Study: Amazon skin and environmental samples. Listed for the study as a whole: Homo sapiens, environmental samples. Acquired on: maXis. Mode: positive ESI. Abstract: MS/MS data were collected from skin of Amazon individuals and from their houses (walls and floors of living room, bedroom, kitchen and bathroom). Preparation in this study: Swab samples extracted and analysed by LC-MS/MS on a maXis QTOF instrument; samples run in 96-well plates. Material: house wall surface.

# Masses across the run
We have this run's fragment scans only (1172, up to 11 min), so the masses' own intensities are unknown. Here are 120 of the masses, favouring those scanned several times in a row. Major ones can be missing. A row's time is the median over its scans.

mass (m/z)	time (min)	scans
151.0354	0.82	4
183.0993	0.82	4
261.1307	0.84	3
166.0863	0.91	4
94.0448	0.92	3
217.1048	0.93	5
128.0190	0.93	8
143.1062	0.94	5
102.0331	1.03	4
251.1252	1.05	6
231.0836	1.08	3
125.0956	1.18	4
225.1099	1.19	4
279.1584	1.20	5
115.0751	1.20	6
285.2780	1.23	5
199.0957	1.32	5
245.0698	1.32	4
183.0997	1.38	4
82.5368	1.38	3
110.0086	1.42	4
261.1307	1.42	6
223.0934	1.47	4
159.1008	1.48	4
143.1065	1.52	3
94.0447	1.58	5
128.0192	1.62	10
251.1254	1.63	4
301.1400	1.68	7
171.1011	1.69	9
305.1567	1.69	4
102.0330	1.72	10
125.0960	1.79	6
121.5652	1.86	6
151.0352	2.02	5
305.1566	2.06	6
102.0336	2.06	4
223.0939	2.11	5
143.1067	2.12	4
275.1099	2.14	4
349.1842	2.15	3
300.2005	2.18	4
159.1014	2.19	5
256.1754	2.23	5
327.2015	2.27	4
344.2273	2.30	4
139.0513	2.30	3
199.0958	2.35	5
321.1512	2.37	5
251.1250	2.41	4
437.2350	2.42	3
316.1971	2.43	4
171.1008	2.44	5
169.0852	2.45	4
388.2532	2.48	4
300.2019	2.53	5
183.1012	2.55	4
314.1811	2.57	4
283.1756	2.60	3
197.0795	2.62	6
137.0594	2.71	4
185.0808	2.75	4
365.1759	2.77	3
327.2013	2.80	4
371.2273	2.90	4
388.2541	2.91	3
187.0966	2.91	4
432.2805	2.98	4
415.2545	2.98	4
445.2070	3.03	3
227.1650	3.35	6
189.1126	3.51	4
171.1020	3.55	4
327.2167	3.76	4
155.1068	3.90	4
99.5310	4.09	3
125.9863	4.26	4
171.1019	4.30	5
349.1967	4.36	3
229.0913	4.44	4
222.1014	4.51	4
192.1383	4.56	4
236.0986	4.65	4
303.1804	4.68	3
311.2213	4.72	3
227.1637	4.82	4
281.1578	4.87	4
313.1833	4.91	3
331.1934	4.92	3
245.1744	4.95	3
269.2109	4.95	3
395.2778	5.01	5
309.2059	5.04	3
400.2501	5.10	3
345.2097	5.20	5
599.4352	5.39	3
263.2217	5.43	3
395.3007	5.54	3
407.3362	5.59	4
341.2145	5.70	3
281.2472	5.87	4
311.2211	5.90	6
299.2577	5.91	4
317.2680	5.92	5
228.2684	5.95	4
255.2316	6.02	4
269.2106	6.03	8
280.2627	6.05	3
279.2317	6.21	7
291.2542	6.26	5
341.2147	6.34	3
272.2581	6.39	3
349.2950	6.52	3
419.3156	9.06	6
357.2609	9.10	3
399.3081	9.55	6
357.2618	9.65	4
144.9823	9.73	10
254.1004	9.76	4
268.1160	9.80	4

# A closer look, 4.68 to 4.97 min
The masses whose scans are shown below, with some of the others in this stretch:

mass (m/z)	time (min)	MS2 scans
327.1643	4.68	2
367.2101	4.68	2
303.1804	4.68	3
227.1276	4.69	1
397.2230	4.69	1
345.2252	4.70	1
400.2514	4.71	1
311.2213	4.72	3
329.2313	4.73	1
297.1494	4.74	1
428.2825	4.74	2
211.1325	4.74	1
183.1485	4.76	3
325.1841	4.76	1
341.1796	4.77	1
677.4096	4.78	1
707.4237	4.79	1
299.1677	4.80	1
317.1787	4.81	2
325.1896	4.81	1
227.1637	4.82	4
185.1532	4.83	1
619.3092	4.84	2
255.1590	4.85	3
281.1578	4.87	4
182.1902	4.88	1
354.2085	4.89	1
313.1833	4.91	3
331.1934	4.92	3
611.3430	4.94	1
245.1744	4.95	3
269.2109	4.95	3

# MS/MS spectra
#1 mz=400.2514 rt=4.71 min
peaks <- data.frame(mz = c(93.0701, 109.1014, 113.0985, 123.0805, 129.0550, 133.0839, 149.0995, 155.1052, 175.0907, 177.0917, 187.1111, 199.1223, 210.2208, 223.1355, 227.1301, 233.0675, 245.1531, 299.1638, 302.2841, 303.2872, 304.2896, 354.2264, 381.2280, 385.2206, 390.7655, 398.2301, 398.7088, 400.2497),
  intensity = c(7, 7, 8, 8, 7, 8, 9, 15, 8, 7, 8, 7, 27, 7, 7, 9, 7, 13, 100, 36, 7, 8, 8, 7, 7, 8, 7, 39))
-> Fragments with one fitting formula: 129.0550 C6H9O3+, 109.1014 C8H13+, 93.0701 C7H9+.

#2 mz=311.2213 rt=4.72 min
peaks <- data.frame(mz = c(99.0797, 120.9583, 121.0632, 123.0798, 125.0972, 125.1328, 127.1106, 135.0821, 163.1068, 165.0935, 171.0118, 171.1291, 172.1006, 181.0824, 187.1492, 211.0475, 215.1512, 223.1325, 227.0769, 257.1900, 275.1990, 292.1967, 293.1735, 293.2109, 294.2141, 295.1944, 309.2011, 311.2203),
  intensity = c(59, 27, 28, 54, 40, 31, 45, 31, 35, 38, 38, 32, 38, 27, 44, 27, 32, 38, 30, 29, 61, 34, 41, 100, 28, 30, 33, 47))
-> Likely formula C18H30O4 ([M+H]+, ion C18H31O4+). Some main peaks are unassigned, so the spectrum may be mixed.

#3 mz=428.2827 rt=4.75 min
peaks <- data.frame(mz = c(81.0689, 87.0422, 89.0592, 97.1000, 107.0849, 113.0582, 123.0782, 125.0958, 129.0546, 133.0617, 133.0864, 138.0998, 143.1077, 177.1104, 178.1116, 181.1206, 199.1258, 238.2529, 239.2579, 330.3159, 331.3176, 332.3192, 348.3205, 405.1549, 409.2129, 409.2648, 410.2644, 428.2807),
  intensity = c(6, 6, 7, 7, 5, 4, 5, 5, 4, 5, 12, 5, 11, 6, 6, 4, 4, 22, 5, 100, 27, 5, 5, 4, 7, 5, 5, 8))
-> Fragments with one fitting formula: 143.1077 C8H15O2+, 133.0864 C6H13O3+, 89.0592 C4H9O2+.

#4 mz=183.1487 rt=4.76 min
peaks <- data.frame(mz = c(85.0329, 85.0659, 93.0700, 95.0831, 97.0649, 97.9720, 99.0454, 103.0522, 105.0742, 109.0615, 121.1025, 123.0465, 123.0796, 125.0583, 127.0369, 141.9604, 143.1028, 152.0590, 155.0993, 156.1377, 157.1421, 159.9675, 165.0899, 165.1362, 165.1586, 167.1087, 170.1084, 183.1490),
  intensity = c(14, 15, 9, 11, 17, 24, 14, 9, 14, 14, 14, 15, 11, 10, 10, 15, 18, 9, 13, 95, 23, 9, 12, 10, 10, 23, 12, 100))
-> Tentative composition C10H19N2O+. This scan alone may not settle the call.

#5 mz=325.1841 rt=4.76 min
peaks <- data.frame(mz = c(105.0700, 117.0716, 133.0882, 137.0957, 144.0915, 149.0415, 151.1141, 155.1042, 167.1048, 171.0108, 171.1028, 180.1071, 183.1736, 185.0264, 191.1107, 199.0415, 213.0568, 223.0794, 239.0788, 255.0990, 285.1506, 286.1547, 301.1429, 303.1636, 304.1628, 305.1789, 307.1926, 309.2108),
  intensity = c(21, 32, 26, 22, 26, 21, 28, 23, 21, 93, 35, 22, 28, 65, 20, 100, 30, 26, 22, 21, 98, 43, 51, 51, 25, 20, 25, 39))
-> Tentative composition C18H29O3S+.

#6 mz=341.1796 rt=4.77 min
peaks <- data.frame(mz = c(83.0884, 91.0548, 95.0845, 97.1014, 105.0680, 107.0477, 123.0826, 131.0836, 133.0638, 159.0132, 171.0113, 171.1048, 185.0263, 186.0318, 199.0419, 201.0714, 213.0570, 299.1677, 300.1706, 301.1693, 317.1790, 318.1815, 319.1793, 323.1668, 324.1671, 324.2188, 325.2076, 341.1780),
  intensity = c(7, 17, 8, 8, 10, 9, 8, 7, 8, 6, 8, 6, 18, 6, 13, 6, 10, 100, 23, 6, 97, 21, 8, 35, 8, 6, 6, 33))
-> Precursor loses C2H2O to 299.1677. Fragments with one fitting formula: 97.1014 C7H13+, 91.0548 C7H7+. Commonly read as 91.0548 (benzyl or tropylium), though other structures fit. Candidate ion formulas, none certain: C18H29O4S+, score 0.14.

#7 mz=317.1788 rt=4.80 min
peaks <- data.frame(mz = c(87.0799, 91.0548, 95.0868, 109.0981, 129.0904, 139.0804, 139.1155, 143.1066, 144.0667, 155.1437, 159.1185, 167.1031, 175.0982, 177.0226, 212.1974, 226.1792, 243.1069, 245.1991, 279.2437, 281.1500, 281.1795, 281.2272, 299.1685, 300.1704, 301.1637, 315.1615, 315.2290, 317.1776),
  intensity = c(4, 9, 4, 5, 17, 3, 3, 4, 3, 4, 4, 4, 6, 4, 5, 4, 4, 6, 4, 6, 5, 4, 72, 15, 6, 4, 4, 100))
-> Precursor loses H2O to 299.1685. Fragments with one fitting formula: 155.1437 C10H19O+, 91.0548 C7H7+. Candidate ion formulas, none certain: C16H29O4S+, score 0.18.

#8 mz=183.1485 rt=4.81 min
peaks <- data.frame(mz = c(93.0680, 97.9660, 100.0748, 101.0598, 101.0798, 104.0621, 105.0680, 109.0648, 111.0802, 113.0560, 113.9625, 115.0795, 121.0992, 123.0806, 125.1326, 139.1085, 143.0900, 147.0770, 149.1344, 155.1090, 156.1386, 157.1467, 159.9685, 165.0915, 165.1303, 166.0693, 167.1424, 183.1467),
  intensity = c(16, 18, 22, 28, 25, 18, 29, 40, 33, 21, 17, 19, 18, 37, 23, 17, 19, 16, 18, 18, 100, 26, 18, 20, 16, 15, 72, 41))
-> Tentative composition C10H19N2O+. This scan alone may not settle the call.

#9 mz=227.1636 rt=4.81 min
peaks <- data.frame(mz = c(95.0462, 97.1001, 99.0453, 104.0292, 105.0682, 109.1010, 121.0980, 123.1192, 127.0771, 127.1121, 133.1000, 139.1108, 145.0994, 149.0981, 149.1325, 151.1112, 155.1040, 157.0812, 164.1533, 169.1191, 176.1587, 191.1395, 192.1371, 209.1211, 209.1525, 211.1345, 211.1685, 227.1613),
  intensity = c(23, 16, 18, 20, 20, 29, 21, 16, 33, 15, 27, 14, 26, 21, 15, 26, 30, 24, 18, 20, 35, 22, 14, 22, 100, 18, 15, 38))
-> Tentative composition C13H23O3+. Some main peaks are unassigned, so the spectrum may be mixed.

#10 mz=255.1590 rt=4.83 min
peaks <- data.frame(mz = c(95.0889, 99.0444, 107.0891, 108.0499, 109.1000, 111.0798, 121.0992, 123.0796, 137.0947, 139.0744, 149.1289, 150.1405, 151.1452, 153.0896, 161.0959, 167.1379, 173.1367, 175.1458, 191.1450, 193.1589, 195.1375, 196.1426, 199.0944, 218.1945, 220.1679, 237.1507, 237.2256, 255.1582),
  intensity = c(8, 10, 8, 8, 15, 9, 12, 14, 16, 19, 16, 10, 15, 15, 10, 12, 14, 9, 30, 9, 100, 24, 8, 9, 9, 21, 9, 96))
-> Tentative composition C14H23O4+. This scan alone may not settle the call.

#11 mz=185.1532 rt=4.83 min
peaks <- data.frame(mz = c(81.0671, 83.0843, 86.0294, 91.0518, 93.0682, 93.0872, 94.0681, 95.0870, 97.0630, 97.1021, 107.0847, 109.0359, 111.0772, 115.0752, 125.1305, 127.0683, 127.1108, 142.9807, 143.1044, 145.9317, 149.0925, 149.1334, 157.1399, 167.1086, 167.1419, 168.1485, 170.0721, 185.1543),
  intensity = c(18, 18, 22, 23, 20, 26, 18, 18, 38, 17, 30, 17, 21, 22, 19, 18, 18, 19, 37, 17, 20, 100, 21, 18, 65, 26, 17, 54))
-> The ion is C11H21O2+. Some main peaks are unassigned, so the spectrum may be mixed.

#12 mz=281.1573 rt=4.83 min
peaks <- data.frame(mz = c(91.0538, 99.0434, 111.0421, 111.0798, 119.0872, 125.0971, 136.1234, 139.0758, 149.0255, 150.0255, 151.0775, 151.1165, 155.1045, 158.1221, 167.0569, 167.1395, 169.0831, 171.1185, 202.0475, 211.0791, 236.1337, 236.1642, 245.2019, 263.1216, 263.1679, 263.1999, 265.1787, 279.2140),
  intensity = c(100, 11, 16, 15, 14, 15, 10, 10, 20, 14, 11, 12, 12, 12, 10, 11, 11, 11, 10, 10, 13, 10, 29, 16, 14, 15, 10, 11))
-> Fragments with one fitting formula: 125.0971 C8H13O+, 91.0538 C7H7+. Commonly read as 91.0538 (benzyl or tropylium), though other structures fit.

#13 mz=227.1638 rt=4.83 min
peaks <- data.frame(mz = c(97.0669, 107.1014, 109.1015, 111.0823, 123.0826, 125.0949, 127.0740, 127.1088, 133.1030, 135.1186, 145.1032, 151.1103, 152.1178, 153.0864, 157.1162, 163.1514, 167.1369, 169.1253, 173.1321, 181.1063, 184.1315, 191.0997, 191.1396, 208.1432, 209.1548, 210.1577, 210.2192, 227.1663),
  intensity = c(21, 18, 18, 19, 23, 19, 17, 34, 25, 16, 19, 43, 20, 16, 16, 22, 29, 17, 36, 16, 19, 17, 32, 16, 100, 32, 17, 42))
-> The ion is C13H23O3+. Some main peaks are unassigned, so the spectrum may be mixed.

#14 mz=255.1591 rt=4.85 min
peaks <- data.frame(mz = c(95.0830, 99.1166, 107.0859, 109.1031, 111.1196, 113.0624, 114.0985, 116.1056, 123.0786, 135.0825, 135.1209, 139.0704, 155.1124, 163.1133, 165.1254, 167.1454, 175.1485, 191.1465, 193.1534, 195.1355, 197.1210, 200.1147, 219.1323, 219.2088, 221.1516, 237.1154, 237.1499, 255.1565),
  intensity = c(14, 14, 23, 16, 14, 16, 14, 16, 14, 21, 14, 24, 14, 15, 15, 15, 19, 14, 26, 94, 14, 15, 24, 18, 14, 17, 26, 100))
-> Fragments with one fitting formula: 107.0859 C8H11+, 99.1166 C7H15+.

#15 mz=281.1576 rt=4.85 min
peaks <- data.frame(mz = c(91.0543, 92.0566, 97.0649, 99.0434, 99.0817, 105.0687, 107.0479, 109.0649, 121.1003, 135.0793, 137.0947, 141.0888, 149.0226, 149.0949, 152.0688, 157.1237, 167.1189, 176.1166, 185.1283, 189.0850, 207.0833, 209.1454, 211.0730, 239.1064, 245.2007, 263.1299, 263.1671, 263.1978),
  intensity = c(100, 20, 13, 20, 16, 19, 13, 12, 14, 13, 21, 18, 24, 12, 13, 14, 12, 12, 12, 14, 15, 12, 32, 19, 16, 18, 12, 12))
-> Fragments with one fitting formula: 167.1189 C9H15N2O+, 91.0543 C7H7+. Commonly read as 91.0543 (benzyl or tropylium), though other structures fit.

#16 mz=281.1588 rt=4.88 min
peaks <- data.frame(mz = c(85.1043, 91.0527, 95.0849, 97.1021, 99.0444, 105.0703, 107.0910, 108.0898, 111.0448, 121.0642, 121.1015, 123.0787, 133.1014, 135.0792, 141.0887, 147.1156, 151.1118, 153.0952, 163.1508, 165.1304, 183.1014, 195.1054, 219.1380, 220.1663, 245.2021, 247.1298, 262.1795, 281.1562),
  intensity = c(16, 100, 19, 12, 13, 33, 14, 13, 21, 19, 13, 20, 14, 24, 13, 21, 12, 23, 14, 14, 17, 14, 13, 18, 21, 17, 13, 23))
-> Fragments with one fitting formula: 133.1014 C10H13+, 121.1015 C9H13+, 111.0448 C6H7O2+, 105.0703 C8H9+, 99.0444 C5H7O2+, 97.1021 C7H13+.

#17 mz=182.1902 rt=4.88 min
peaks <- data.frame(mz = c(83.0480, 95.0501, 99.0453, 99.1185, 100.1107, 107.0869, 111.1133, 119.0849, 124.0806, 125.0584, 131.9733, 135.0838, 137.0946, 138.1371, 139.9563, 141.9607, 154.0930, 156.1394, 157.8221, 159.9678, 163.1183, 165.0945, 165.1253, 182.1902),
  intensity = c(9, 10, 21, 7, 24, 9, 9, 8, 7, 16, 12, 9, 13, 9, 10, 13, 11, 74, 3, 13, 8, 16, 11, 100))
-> Tentative composition C12H24N+. Some main peaks are unassigned, so the spectrum may be mixed.

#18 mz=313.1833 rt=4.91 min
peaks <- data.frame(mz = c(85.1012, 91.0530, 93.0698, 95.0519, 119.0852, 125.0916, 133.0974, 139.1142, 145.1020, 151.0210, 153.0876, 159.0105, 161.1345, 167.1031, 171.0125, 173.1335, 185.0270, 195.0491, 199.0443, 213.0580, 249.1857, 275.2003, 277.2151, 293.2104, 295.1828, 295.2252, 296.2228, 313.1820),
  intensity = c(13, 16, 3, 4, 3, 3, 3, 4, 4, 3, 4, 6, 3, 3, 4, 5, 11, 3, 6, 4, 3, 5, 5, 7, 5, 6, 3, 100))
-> Tentative composition C17H29O3S+.

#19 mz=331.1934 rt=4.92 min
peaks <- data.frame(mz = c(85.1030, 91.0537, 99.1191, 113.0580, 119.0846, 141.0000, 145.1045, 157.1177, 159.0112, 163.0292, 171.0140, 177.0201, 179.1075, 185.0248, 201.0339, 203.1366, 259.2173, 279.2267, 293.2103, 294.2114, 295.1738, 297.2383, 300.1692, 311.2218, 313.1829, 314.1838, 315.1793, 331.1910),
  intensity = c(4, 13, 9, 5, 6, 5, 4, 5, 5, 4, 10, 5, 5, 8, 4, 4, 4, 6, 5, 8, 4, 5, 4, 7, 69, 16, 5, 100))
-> Precursor loses H2O to 313.1829. Fragments with one fitting formula: 91.0537 C7H7+. Commonly read as 91.0537 (benzyl or tropylium), though other structures fit.

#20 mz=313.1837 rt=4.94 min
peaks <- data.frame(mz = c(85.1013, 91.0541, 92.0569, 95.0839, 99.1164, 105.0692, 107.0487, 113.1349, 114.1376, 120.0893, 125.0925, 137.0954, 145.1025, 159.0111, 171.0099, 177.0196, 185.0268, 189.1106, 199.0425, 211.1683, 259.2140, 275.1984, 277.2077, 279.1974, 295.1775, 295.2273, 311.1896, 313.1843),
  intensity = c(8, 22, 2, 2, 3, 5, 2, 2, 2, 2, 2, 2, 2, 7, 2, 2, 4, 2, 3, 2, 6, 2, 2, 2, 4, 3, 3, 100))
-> Tentative composition C17H29O3S+. Estimated probability 0.81.
Assigned peaks: 85.1013 = C6H13+; 91.0541 = C7H7+; 99.1164 = C7H15+; 105.0692 = C8H9+; 107.0487 = C7H7O+; 137.0954 = C9H13O+ (C8H16O2S lost); 159.0111 = C6H7O3S+ (C11H22 lost); 185.0268 = C8H9O3S+ (C9H20 lost); 199.0425 = C9H11O3S+ (C8H18 lost); 211.1683 = C13H23O2+ (C4H6OS lost); 313.1843 = precursor

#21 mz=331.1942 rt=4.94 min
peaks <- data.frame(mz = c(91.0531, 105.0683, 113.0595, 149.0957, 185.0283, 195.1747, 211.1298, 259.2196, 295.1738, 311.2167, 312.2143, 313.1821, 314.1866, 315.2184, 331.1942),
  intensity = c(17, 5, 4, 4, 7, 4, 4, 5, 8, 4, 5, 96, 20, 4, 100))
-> Tentative composition C17H31O4S+. Another ion of the same compound would help confirm this. Estimated probability 0.75.
Assigned peaks: 113.0595 = C6H9O2+; 149.0957 = C10H13O+; 195.1747 = C13H23O+ (C4H8O3S lost); 295.1738 = C17H27O2S+ (2 H2O lost); 313.1821 = C17H29O3S+ (H2O lost)

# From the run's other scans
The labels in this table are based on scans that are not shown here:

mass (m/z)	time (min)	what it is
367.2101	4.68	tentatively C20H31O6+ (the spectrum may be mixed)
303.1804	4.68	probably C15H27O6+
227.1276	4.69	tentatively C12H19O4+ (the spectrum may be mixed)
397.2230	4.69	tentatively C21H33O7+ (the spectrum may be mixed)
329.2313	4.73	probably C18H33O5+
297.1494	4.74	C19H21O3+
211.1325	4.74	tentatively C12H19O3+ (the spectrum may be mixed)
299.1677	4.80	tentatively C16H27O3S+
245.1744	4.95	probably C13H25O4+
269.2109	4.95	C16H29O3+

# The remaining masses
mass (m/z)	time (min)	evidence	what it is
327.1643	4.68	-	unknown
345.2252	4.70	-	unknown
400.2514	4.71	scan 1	unknown
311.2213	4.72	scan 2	probably C18H30O4 [M+H]+ (the spectrum may be mixed)
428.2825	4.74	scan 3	unknown
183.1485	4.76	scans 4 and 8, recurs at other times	tentatively C10H19N2O+ (perhaps background, or a peak's tail)
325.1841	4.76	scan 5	tentatively C18H29O3S+
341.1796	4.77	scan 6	unknown
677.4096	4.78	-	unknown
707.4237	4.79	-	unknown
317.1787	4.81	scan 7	unknown
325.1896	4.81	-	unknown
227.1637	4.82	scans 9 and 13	tentatively C13H23O3+ (the spectrum may be mixed)
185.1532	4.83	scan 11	probably C11H21O2+ (the spectrum may be mixed)
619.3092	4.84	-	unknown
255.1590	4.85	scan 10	tentatively C14H23O4+
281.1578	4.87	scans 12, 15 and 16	unknown
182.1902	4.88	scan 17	tentatively C12H24N+ (the spectrum may be mixed)
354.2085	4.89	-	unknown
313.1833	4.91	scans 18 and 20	tentatively C17H29O3S+
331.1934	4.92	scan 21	tentatively C17H31O4S+
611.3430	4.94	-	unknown